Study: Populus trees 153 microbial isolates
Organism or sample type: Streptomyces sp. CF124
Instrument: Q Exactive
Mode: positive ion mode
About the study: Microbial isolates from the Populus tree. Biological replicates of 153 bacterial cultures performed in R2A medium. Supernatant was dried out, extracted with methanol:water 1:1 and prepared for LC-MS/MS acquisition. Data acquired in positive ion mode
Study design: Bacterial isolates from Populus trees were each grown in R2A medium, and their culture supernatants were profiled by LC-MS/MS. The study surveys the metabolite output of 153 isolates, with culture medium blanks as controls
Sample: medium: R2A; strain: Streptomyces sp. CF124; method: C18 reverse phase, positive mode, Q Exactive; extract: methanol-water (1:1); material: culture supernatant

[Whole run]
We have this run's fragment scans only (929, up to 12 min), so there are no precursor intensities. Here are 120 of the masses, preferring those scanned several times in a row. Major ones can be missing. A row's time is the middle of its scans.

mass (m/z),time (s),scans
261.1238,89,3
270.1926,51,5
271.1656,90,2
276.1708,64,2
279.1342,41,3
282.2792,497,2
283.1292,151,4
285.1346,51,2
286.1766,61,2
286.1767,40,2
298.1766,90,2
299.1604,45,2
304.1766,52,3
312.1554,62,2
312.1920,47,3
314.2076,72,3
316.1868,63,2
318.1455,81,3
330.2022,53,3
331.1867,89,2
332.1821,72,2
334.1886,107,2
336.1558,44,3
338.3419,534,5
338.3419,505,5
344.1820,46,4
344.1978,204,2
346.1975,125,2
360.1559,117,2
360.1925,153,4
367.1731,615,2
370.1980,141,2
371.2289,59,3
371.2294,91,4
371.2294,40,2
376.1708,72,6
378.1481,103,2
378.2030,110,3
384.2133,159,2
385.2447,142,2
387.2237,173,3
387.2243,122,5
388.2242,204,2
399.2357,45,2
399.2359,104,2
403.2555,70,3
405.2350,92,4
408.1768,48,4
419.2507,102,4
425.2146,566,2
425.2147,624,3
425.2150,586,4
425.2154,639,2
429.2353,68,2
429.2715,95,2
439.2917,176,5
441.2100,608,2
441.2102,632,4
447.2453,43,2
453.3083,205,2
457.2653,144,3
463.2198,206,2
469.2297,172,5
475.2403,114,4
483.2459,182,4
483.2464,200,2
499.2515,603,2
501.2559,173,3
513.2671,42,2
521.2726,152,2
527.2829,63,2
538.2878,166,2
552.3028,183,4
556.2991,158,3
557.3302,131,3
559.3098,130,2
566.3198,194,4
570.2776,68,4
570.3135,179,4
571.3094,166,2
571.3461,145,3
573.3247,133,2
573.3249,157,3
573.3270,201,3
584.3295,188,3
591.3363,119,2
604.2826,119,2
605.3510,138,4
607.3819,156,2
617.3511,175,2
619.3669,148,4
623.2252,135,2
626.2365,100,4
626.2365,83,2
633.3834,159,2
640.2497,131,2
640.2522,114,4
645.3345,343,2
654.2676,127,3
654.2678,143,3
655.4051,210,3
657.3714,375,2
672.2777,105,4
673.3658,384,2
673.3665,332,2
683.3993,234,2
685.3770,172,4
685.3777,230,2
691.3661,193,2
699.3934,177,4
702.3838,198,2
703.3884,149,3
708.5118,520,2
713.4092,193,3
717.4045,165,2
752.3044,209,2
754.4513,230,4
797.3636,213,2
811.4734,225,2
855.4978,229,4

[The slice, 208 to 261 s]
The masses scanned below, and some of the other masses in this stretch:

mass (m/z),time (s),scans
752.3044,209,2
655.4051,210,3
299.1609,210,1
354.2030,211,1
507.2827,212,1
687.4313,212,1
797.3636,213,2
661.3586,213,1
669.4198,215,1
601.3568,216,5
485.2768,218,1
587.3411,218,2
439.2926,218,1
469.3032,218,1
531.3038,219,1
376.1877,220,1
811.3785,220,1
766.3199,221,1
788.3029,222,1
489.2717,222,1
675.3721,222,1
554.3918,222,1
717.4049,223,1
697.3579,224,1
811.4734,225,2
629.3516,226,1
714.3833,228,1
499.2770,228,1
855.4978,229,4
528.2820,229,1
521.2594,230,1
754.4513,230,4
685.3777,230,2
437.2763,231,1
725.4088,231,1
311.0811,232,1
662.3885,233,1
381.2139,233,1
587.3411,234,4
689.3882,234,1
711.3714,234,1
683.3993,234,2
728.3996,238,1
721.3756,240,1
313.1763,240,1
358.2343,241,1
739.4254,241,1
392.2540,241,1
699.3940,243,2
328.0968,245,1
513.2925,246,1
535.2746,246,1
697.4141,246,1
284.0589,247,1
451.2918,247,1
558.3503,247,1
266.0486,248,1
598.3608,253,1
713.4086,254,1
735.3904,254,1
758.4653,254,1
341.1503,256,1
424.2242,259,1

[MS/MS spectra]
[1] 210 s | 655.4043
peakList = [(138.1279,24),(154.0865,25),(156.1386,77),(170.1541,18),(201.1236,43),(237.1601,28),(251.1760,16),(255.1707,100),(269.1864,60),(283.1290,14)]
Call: Formula only (level 4): C31H54N6O9, [M+H]+.
Peak formulas, by exact mass:
- 283.1290 C13H19N2O5+
- 269.1864 C14H25N2O3+
- 255.1707 C13H23N2O3+
- 251.1760 C14H23N2O2+
- 237.1601 C13H21N2O2+
- 170.1541 C10H20NO+
- 156.1386 C9H18NO+
- 154.0865 C8H12NO2+
- 138.1279 C9H16N+

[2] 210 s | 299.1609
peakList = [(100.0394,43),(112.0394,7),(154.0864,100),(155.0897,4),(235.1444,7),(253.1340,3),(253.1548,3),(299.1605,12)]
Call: C14H23N2O5+; most likely C14H22N2O5 as [M+H]+. No structure assigned. Likely class: Carboxylic acids and derivatives.
Peak formulas, by exact mass:
- 299.1605 precursor
- 235.1444 C13H19N2O2+ (CH2O2 + H2O lost)
- 154.0864 C8H12NO2+
- 112.0394 C5H6NO2+
- 100.0394 C4H6NO2+

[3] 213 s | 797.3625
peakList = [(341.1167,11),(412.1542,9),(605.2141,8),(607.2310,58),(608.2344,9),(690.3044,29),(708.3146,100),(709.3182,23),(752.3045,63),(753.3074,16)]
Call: Losses from the precursor: C2H7N to 752.3045. No confident formula. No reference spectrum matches.

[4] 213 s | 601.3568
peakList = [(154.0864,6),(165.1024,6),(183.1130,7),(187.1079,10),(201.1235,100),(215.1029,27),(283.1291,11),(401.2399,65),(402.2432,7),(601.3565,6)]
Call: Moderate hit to deferrioxamine E, O=C1CCC(=O)N(O)CCCCCNC(=O)CCC(=O)N(O)CCCCCNC(=O)CCC(=O)N(O)CCCCCN1; C27H48N6O9 as [M+H]+. The formula is firmer than the structure. Compound class: Phenylpropanoids and polyketides / Macrolactams.
Peak formulas, by exact mass:
- 601.3565 precursor
- 401.2399 C18H33N4O6+
- 283.1291 C13H19N2O5+
- 183.1130 C9H15N2O2+
- 165.1024 C9H13N2O+
- 154.0864 C8H12NO2+

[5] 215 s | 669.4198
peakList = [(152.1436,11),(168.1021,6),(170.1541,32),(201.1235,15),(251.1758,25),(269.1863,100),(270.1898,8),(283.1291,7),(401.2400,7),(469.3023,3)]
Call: Best formula C32H56N6O9 as [M+H]+; not identified further.
Peak formulas, by exact mass:
- 401.2400 C18H33N4O6+
- 283.1291 C13H19N2O5+
- 269.1863 C14H25N2O3+
- 251.1758 C14H23N2O2+
- 170.1541 C10H20NO+
- 168.1021 C9H14NO2+
- 152.1436 C10H18N+

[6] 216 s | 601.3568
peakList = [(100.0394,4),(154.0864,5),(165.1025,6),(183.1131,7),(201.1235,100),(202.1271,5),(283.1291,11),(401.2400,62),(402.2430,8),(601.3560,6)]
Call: [M+H]+ of deferrioxamine E (C27H48N6O9); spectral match. O=C1CCC(=O)N(O)CCCCCNC(=O)CCC(=O)N(O)CCCCCNC(=O)CCC(=O)N(O)CCCCCN1. (Phenylpropanoids and polyketides / Macrolactams).
Peak formulas, by exact mass:
- 601.3560 precursor
- 401.2400 C18H33N4O6+
- 283.1291 C13H19N2O5+
- 183.1131 C9H15N2O2+
- 165.1025 C9H13N2O+
- 154.0864 C8H12NO2+
- 100.0394 C4H6NO2+

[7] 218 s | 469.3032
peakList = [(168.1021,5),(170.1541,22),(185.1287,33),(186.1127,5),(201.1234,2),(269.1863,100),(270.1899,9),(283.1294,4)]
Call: Fragments with one fitting formula: 170.1541 C10H20NO+. Ranked ion formulas (unconfirmed): C23H41N4O6+, score 0.11. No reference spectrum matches.

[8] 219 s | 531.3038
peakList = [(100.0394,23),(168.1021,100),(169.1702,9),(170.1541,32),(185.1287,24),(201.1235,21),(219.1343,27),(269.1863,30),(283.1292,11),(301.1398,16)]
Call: Fragments with one fitting formula: 170.1541 C10H20NO+, 169.1702 C10H21N2+, 168.1021 C9H14NO2+, 100.0394 C4H6NO2+. No confident formula. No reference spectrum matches.

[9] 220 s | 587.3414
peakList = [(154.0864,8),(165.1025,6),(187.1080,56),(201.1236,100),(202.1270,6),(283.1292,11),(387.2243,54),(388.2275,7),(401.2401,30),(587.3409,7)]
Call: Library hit: desmethylenylnocardamine; C26H46N6O9; [M+H]+; C1CCNC(=O)CCC(=O)N(O)CCCCNC(=O)CCC(=O)N(O)CCCCCNC(=O)CCC(=O)N(O)CC1. Class: Phenylpropanoids and polyketides > Macrolactams.
Peak formulas, by exact mass:
- 587.3409 precursor
- 401.2401 C18H33N4O6+
- 387.2243 C17H31N4O6+
- 283.1292 C13H19N2O5+
- 187.1080 C8H15N2O3+
- 165.1025 C9H13N2O+
- 154.0864 C8H12NO2+

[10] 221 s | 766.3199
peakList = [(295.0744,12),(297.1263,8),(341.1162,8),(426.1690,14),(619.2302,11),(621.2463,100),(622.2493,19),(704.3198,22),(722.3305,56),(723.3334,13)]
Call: Losses from the precursor: CO2 to 722.3305. No confident formula. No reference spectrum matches.

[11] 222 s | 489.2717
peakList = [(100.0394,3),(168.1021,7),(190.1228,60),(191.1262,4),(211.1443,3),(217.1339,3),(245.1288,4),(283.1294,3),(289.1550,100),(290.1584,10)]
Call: Tentative composition C25H37N4O6+. This ion alone may not settle the call.
Peak formulas, by exact mass:
- 289.1550 C16H21N2O3+
- 190.1228 C12H16NO+
- 168.1021 C9H14NO2+

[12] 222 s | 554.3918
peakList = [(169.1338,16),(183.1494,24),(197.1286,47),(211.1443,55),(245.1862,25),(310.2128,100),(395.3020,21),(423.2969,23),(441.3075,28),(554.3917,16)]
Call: C28H52N5O6+; most likely C28H51N5O6 as [M+H]+. No structure assigned. Likely class: Polypeptides.
Peak formulas, by exact mass:
- 554.3917 precursor
- 441.3075 C22H41N4O5+
- 423.2969 C22H39N4O4+
- 395.3020 C21H39N4O3+
- 310.2128 C16H28N3O3+
- 245.1862 C12H25N2O3+
- 211.1443 C11H19N2O2+
- 197.1286 C10H17N2O2+
- 183.1494 C10H19N2O+
- 169.1338 C9H17N2O+

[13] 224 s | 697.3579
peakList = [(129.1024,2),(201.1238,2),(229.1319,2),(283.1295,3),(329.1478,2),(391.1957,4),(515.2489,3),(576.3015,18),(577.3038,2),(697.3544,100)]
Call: Fragments with one fitting formula: 129.1024 C6H13N2O+. No confident formula. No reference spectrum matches.

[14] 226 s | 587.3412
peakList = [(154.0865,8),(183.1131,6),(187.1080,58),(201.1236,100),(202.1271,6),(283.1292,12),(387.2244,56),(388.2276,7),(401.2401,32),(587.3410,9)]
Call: C26H46N6O9, seen as [M+H]+. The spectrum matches desmethylenylnocardamine, O=C1CCC(=O)N(O)CCCCCNC(=O)CCC(=O)N(O)CCCCNC(=O)CCC(=O)N(O)CCCCCN1 (MSI level 2). Class: Macrolactams.
Peak formulas, by exact mass:
- 587.3410 precursor
- 401.2401 C18H33N4O6+
- 387.2244 C17H31N4O6+
- 283.1292 C13H19N2O5+
- 187.1080 C8H15N2O3+
- 183.1131 C9H15N2O2+
- 154.0865 C8H12NO2+

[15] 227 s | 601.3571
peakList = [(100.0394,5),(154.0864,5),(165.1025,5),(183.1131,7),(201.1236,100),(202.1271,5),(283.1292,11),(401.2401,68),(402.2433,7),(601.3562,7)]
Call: Neutral formula C27H48N6O9 ([M+H]+); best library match deferrioxamine E, SMILES ON1CCCCCNC(=O)CCC(=O)N(O)CCCCCNC(=O)CCC(=O)N(O)CCCCCNC(=O)CCC1=O. Class: Phenylpropanoids and polyketides > Macrolactams.
Peak formulas, by exact mass:
- 601.3562 precursor
- 401.2401 C18H33N4O6+
- 283.1292 C13H19N2O5+
- 183.1131 C9H15N2O2+
- 165.1025 C9H13N2O+
- 154.0864 C8H12NO2+
- 100.0394 C4H6NO2+

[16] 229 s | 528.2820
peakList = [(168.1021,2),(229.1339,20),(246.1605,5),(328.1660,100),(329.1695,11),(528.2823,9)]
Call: Tentative composition C27H38N5O6+.
Peak formulas, by exact mass:
- 528.2823 precursor
- 328.1660 C18H22N3O3+
- 246.1605 C14H20N3O+
- 229.1339 C14H17N2O+

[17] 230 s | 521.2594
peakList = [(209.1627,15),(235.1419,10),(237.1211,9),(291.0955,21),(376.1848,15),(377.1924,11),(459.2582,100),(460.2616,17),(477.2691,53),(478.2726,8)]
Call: Ion C23H36F3N4O6+; neutral C23H35F3N4O6, RDBE 7; structure open.
Peak formulas, by exact mass:
- 477.2691 C22H36F3N4O4+ (CO2 lost)
- 459.2582 C22H34F3N4O3+ (CH2O3 lost)
- 376.1848 C17H25F3N3O3+
- 291.0955 C12H14F3N2O3+
- 237.1211 C10H16F3N2O+
- 235.1419 C11H18F3N2+

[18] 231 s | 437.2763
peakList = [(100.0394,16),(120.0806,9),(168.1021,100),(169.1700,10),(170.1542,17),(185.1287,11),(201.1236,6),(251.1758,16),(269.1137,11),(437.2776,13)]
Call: Tentative composition C22H37N4O5+.
Peak formulas, by exact mass:
- 437.2776 precursor
- 269.1137 C12H17N2O5+
- 251.1758 C14H23N2O2+
- 185.1287 C9H17N2O2+
- 170.1542 C10H20NO+
- 169.1700 C10H21N2+
- 168.1021 C9H14NO2+
- 120.0806 C8H10N+
- 100.0394 C4H6NO2+

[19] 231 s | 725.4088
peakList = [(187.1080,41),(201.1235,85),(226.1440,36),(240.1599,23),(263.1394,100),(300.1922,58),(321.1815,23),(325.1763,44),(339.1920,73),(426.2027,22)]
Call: Tentative composition C34H57N6O11+. This ion alone may not settle the call.
Peak formulas, by exact mass:
- 339.1920 C17H27N2O5+
- 325.1763 C16H25N2O5+
- 321.1815 C17H25N2O4+
- 300.1922 C14H26N3O4+
- 263.1394 C14H19N2O3+
- 240.1599 C13H22NO3+
- 226.1440 C12H20NO3+
- 187.1080 C8H15N2O3+

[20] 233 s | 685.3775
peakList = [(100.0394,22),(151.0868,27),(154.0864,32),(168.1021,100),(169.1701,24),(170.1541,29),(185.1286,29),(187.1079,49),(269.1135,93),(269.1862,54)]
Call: Ranked ion formulas (unconfirmed): C31H53N6O11+, score 0.55. If right, neutral C31H52N6O11, [M+H]+. Under C31H53N6O11+: fragments: 269.1862 C14H25N2O3+, 269.1135 C12H17N2O5+, 187.1079 C8H15N2O3+, 185.1286 C9H17N2O2+, 170.1541 C10H20NO+, 169.1701 C10H21N2+, 168.1021 C9H14NO2+, 154.0864 C8H12NO2+, 151.0868 C8H11N2O+, 100.0394 C4H6NO2+. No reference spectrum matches.

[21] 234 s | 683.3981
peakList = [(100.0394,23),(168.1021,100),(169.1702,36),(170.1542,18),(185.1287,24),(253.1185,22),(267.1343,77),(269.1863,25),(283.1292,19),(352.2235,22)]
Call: Fragments with one fitting formula: 170.1542 C10H20NO+, 169.1702 C10H21N2+, 168.1021 C9H14NO2+, 100.0394 C4H6NO2+. Ranked ion formulas (unconfirmed): C32H55N6O10+, score 0.25. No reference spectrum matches.

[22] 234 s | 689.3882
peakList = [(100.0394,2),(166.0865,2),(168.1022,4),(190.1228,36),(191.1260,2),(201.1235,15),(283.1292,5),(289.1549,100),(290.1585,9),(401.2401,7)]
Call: C34H53N6O9+; most likely C34H52N6O9 as [M+H]+. No structure assigned. This scan alone may not settle the call.
Peak formulas, by exact mass:
- 401.2401 C18H33N4O6+
- 289.1549 C16H21N2O3+
- 283.1292 C13H19N2O5+
- 190.1228 C12H16NO+

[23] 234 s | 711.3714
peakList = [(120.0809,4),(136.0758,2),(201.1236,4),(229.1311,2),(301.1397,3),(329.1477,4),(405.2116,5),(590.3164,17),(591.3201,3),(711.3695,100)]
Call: Elutes with scan 22, and together they fit one molecule, C34H52N6O9, as [M+H]+ there and [M+Na]+ here. From this scan alone: Fragments with one fitting formula: 136.0758 C8H10NO+, 120.0809 C8H10N+. No confident formula. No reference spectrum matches.

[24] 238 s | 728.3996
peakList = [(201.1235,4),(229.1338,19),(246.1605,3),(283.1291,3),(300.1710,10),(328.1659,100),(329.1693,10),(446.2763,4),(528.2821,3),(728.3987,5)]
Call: No confident formula. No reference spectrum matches.

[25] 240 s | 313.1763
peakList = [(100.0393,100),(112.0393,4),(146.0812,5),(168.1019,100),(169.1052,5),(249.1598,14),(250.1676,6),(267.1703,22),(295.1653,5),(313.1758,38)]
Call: Composition C15H25N2O5+; not identified further. Likely class: Carboxylic acids and derivatives.
Peak formulas, by exact mass:
- 313.1758 precursor
- 295.1653 C15H23N2O4+ (H2O lost)
- 267.1703 C14H23N2O3+ (CH2O2 lost)
- 249.1598 C14H21N2O2+ (CH2O2 + H2O lost)
- 168.1019 C9H14NO2+
- 146.0812 C6H12NO3+
- 112.0393 C5H6NO2+
- 100.0393 C4H6NO2+

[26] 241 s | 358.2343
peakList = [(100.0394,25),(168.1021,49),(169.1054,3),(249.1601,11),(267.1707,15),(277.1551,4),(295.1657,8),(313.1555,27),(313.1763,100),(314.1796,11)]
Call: Losses from the precursor: C2H7N to 313.1763, C3H9NO2 to 267.1707. Fragments with one fitting formula: 168.1021 C9H14NO2+, 100.0394 C4H6NO2+. No confident formula. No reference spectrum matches.

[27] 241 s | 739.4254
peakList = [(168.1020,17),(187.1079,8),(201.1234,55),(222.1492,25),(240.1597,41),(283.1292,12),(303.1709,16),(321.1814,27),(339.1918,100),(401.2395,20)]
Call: Fragments with one fitting formula: 168.1020 C9H14NO2+. No confident formula. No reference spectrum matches.

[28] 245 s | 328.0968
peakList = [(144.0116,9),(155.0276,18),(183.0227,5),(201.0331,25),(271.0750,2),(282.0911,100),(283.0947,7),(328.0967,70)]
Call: Losses from the precursor: CH2O2 to 282.0911. Ranked ion formulas (unconfirmed): C21H14NO3+, score 0.55; C13H18N3O5S+, score 0.44. If right, neutral C21H13NO3, [M+H]+. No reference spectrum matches.

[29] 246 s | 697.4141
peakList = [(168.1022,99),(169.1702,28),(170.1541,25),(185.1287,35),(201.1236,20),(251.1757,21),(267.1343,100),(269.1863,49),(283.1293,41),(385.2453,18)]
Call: Fragments with one fitting formula: 170.1541 C10H20NO+, 169.1702 C10H21N2+, 168.1022 C9H14NO2+. Ranked ion formulas (unconfirmed): C33H57N6O10+, score 0.16. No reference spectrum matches.

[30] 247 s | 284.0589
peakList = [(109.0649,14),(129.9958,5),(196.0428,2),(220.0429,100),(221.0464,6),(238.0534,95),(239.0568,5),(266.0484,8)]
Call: C12H14NO5S+; most likely C12H13NO5S as [M+H]+. No structure assigned.
Peak formulas, by exact mass:
- 266.0484 C12H12NO4S+ (H2O lost)
- 238.0534 C11H12NO3S+ (CH2O2 lost)
- 220.0429 C11H10NO2S+ (CH2O2 + H2O lost)
- 129.9958 C4H4NO2S+
- 109.0649 C7H9O+

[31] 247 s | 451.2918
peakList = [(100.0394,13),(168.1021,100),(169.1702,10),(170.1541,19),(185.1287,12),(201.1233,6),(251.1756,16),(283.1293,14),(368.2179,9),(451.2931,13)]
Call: Tentative composition C23H39N4O5+.
Peak formulas, by exact mass:
- 451.2931 precursor
- 368.2179 C18H30N3O5+ (C5H9N lost)
- 283.1293 C13H19N2O5+
- 251.1756 C14H23N2O2+
- 185.1287 C9H17N2O2+
- 170.1541 C10H20NO+
- 169.1702 C10H21N2+
- 168.1021 C9H14NO2+
- 100.0394 C4H6NO2+

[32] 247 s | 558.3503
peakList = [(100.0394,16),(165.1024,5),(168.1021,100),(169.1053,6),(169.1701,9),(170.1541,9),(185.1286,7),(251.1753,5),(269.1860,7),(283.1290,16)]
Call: Tentative composition C26H48N5O8+. This ion alone may not settle the call.
Peak formulas, by exact mass:
- 283.1290 C13H19N2O5+
- 269.1860 C14H25N2O3+
- 251.1753 C14H23N2O2+
- 185.1286 C9H17N2O2+
- 170.1541 C10H20NO+
- 169.1701 C10H21N2+
- 168.1021 C9H14NO2+
- 165.1024 C9H13N2O+
- 100.0394 C4H6NO2+

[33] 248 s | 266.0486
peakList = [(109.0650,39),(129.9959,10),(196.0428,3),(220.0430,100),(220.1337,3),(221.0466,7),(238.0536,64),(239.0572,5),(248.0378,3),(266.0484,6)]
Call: Appears at about the same time as scan 30, and together they fit one molecule, C12H13NO5S, as [M+H]+ there and [M+H-H2O]+ here. The ion is then C12H12NO4S+.
Peak formulas, by exact mass:
- 266.0484 precursor
- 238.0536 C11H12NO3S+ (CO lost)
- 220.0430 C11H10NO2S+ (CH2O2 lost)
- 129.9959 C4H4NO2S+
- 109.0650 C7H9O+

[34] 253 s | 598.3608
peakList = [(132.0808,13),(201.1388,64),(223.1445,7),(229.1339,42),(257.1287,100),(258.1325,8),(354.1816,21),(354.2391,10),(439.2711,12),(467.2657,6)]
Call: C32H48N5O6+; most likely C32H47N5O6 as [M+H]+. No structure assigned. Likely class: Carboxylic acids and derivatives.
Peak formulas, by exact mass:
- 467.2657 C26H35N4O4+
- 439.2711 C25H35N4O3+
- 354.2391 C18H32N3O4+
- 354.1816 C20H24N3O3+
- 257.1287 C15H17N2O2+
- 229.1339 C14H17N2O+
- 223.1445 C12H19N2O2+
- 201.1388 C13H17N2+
- 132.0808 C9H10N+

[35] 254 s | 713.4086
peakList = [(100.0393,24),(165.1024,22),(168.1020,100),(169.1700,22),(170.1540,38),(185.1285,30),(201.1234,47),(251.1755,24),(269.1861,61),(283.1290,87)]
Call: Fragments with one fitting formula: 170.1540 C10H20NO+, 169.1700 C10H21N2+, 168.1020 C9H14NO2+, 165.1024 C9H13N2O+, 100.0393 C4H6NO2+. Ranked ion formulas (unconfirmed): C33H57N6O11+, score 0.48. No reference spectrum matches.

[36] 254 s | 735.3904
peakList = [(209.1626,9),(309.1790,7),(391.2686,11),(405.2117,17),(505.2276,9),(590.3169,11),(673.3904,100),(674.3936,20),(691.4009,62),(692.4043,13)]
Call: Losses from the precursor: CO2 to 691.4009. No confident formula. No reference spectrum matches.

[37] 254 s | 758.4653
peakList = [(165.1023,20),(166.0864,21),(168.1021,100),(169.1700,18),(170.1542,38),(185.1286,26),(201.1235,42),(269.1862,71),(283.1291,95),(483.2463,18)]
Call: Fragments with one fitting formula: 170.1542 C10H20NO+, 169.1700 C10H21N2+, 168.1021 C9H14NO2+, 166.0864 C9H12NO2+, 165.1023 C9H13N2O+. No confident formula. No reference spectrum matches.

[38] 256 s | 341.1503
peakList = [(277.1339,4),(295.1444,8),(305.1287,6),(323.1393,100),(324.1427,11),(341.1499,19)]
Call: C19H21N2O4+; most likely C19H20N2O4 as [M+H]+. No structure assigned.
Candidates for C19H20N2O4 [M+H]+, with the chance of each:
- Nonocarboline C, CC(C)(O)CCCC(=O)c1nc(C(=O)O)cc2c1[nH]c1ccccc12, p=7%
- Nonocarboline D, CC(O)CCCCC(=O)c1nc(C(=O)O)cc2c1[nH]c1ccccc12, p=7%
- something else, p=86%
Peak formulas, by exact mass:
- 341.1499 precursor
- 323.1393 C19H19N2O3+ (H2O lost)
- 305.1287 C19H17N2O2+ (2 H2O lost)
- 295.1444 C18H19N2O2+ (CH2O2 lost)
- 277.1339 C18H17N2O+ (CH2O2 + H2O lost)

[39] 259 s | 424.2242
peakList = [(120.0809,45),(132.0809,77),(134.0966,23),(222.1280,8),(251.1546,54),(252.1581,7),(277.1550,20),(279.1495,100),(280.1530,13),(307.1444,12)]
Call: C24H30N3O4+; most likely C24H29N3O4 as [M+H]+. No structure assigned. Likely class: Carboxylic acids and derivatives.
Peak formulas, by exact mass:
- 307.1444 C19H19N2O2+
- 279.1495 C18H19N2O+
- 277.1550 C15H21N2O3+
- 251.1546 C17H19N2+
- 222.1280 C16H16N+
- 134.0966 C9H12N+
- 132.0809 C9H10N+
- 120.0809 C8H10N+

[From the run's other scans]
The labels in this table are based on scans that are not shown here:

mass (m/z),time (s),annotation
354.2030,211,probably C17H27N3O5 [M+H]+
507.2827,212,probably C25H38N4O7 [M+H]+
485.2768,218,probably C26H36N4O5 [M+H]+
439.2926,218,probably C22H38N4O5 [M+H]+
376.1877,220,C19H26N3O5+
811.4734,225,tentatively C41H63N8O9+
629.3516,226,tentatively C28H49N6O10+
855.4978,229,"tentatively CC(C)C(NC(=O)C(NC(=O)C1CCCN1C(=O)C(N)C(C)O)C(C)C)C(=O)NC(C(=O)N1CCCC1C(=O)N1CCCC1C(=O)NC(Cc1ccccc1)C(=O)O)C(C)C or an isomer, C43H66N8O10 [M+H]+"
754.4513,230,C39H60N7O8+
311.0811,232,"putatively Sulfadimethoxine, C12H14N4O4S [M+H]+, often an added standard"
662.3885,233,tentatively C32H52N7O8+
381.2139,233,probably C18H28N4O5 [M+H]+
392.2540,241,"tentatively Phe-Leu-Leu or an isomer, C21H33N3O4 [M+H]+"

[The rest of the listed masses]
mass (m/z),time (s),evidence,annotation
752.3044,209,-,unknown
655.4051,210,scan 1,probably C31H54N6O9 [M+H]+
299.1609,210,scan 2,probably C14H22N2O5 [M+H]+
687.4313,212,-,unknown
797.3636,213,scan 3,unknown
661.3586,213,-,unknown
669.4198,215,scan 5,probably C32H56N6O9 [M+H]+
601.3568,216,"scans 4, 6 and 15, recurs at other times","putatively deferrioxamine E, C27H48N6O9 [M+H]+ (perhaps background, or a peak's tail)"
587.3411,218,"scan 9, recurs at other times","putatively desmethylenylnocardamine, C26H46N6O9 [M+H]+ (perhaps background, or a peak's tail)"
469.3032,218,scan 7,unknown
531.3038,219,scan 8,unknown
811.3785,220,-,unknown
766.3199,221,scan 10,unknown
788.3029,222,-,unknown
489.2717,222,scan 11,tentatively C25H37N4O6+
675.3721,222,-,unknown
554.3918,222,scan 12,probably C28H51N5O6 [M+H]+
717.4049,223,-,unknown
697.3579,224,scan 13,unknown
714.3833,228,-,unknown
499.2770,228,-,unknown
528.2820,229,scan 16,tentatively C27H38N5O6+
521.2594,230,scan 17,C23H36F3N4O6+
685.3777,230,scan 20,unknown
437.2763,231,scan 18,tentatively C22H37N4O5+
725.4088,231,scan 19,tentatively C34H57N6O11+
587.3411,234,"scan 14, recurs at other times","putatively desmethylenylnocardamine, C26H46N6O9 [M+H]+ (perhaps background, or a peak's tail)"
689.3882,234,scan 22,probably C34H52N6O9 [M+H]+
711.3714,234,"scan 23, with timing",probably [M+Na]+ of the molecule that gives 689.3882 (C34H52N6O9)
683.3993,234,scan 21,unknown
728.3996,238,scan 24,unknown
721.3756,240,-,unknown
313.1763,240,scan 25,C15H25N2O5+
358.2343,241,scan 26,unknown
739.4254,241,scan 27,unknown
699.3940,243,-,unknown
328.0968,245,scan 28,unknown
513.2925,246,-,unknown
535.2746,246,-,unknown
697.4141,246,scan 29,unknown
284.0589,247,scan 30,probably C12H13NO5S [M+H]+
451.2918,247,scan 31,tentatively C23H39N4O5+
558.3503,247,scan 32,tentatively C26H48N5O8+
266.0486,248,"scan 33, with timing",probably [M+H-H2O]+ of the molecule that gives 284.0589 (C12H13NO5S)
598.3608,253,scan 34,probably C32H47N5O6 [M+H]+
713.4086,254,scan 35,unknown
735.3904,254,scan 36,unknown
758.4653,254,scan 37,unknown
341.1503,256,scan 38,probably C19H20N2O4 [M+H]+
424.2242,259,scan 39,probably C24H29N3O4 [M+H]+

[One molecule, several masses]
- At 234 s, 2 masses probably come from one molecule, C34H52N6O9: 689.3882 [M+H]+ and 711.3714 [M+Na]+.
- At 247 s, 2 masses probably come from one molecule, C12H13NO5S: 284.0589 [M+H]+ and 266.0486 [M+H-H2O]+.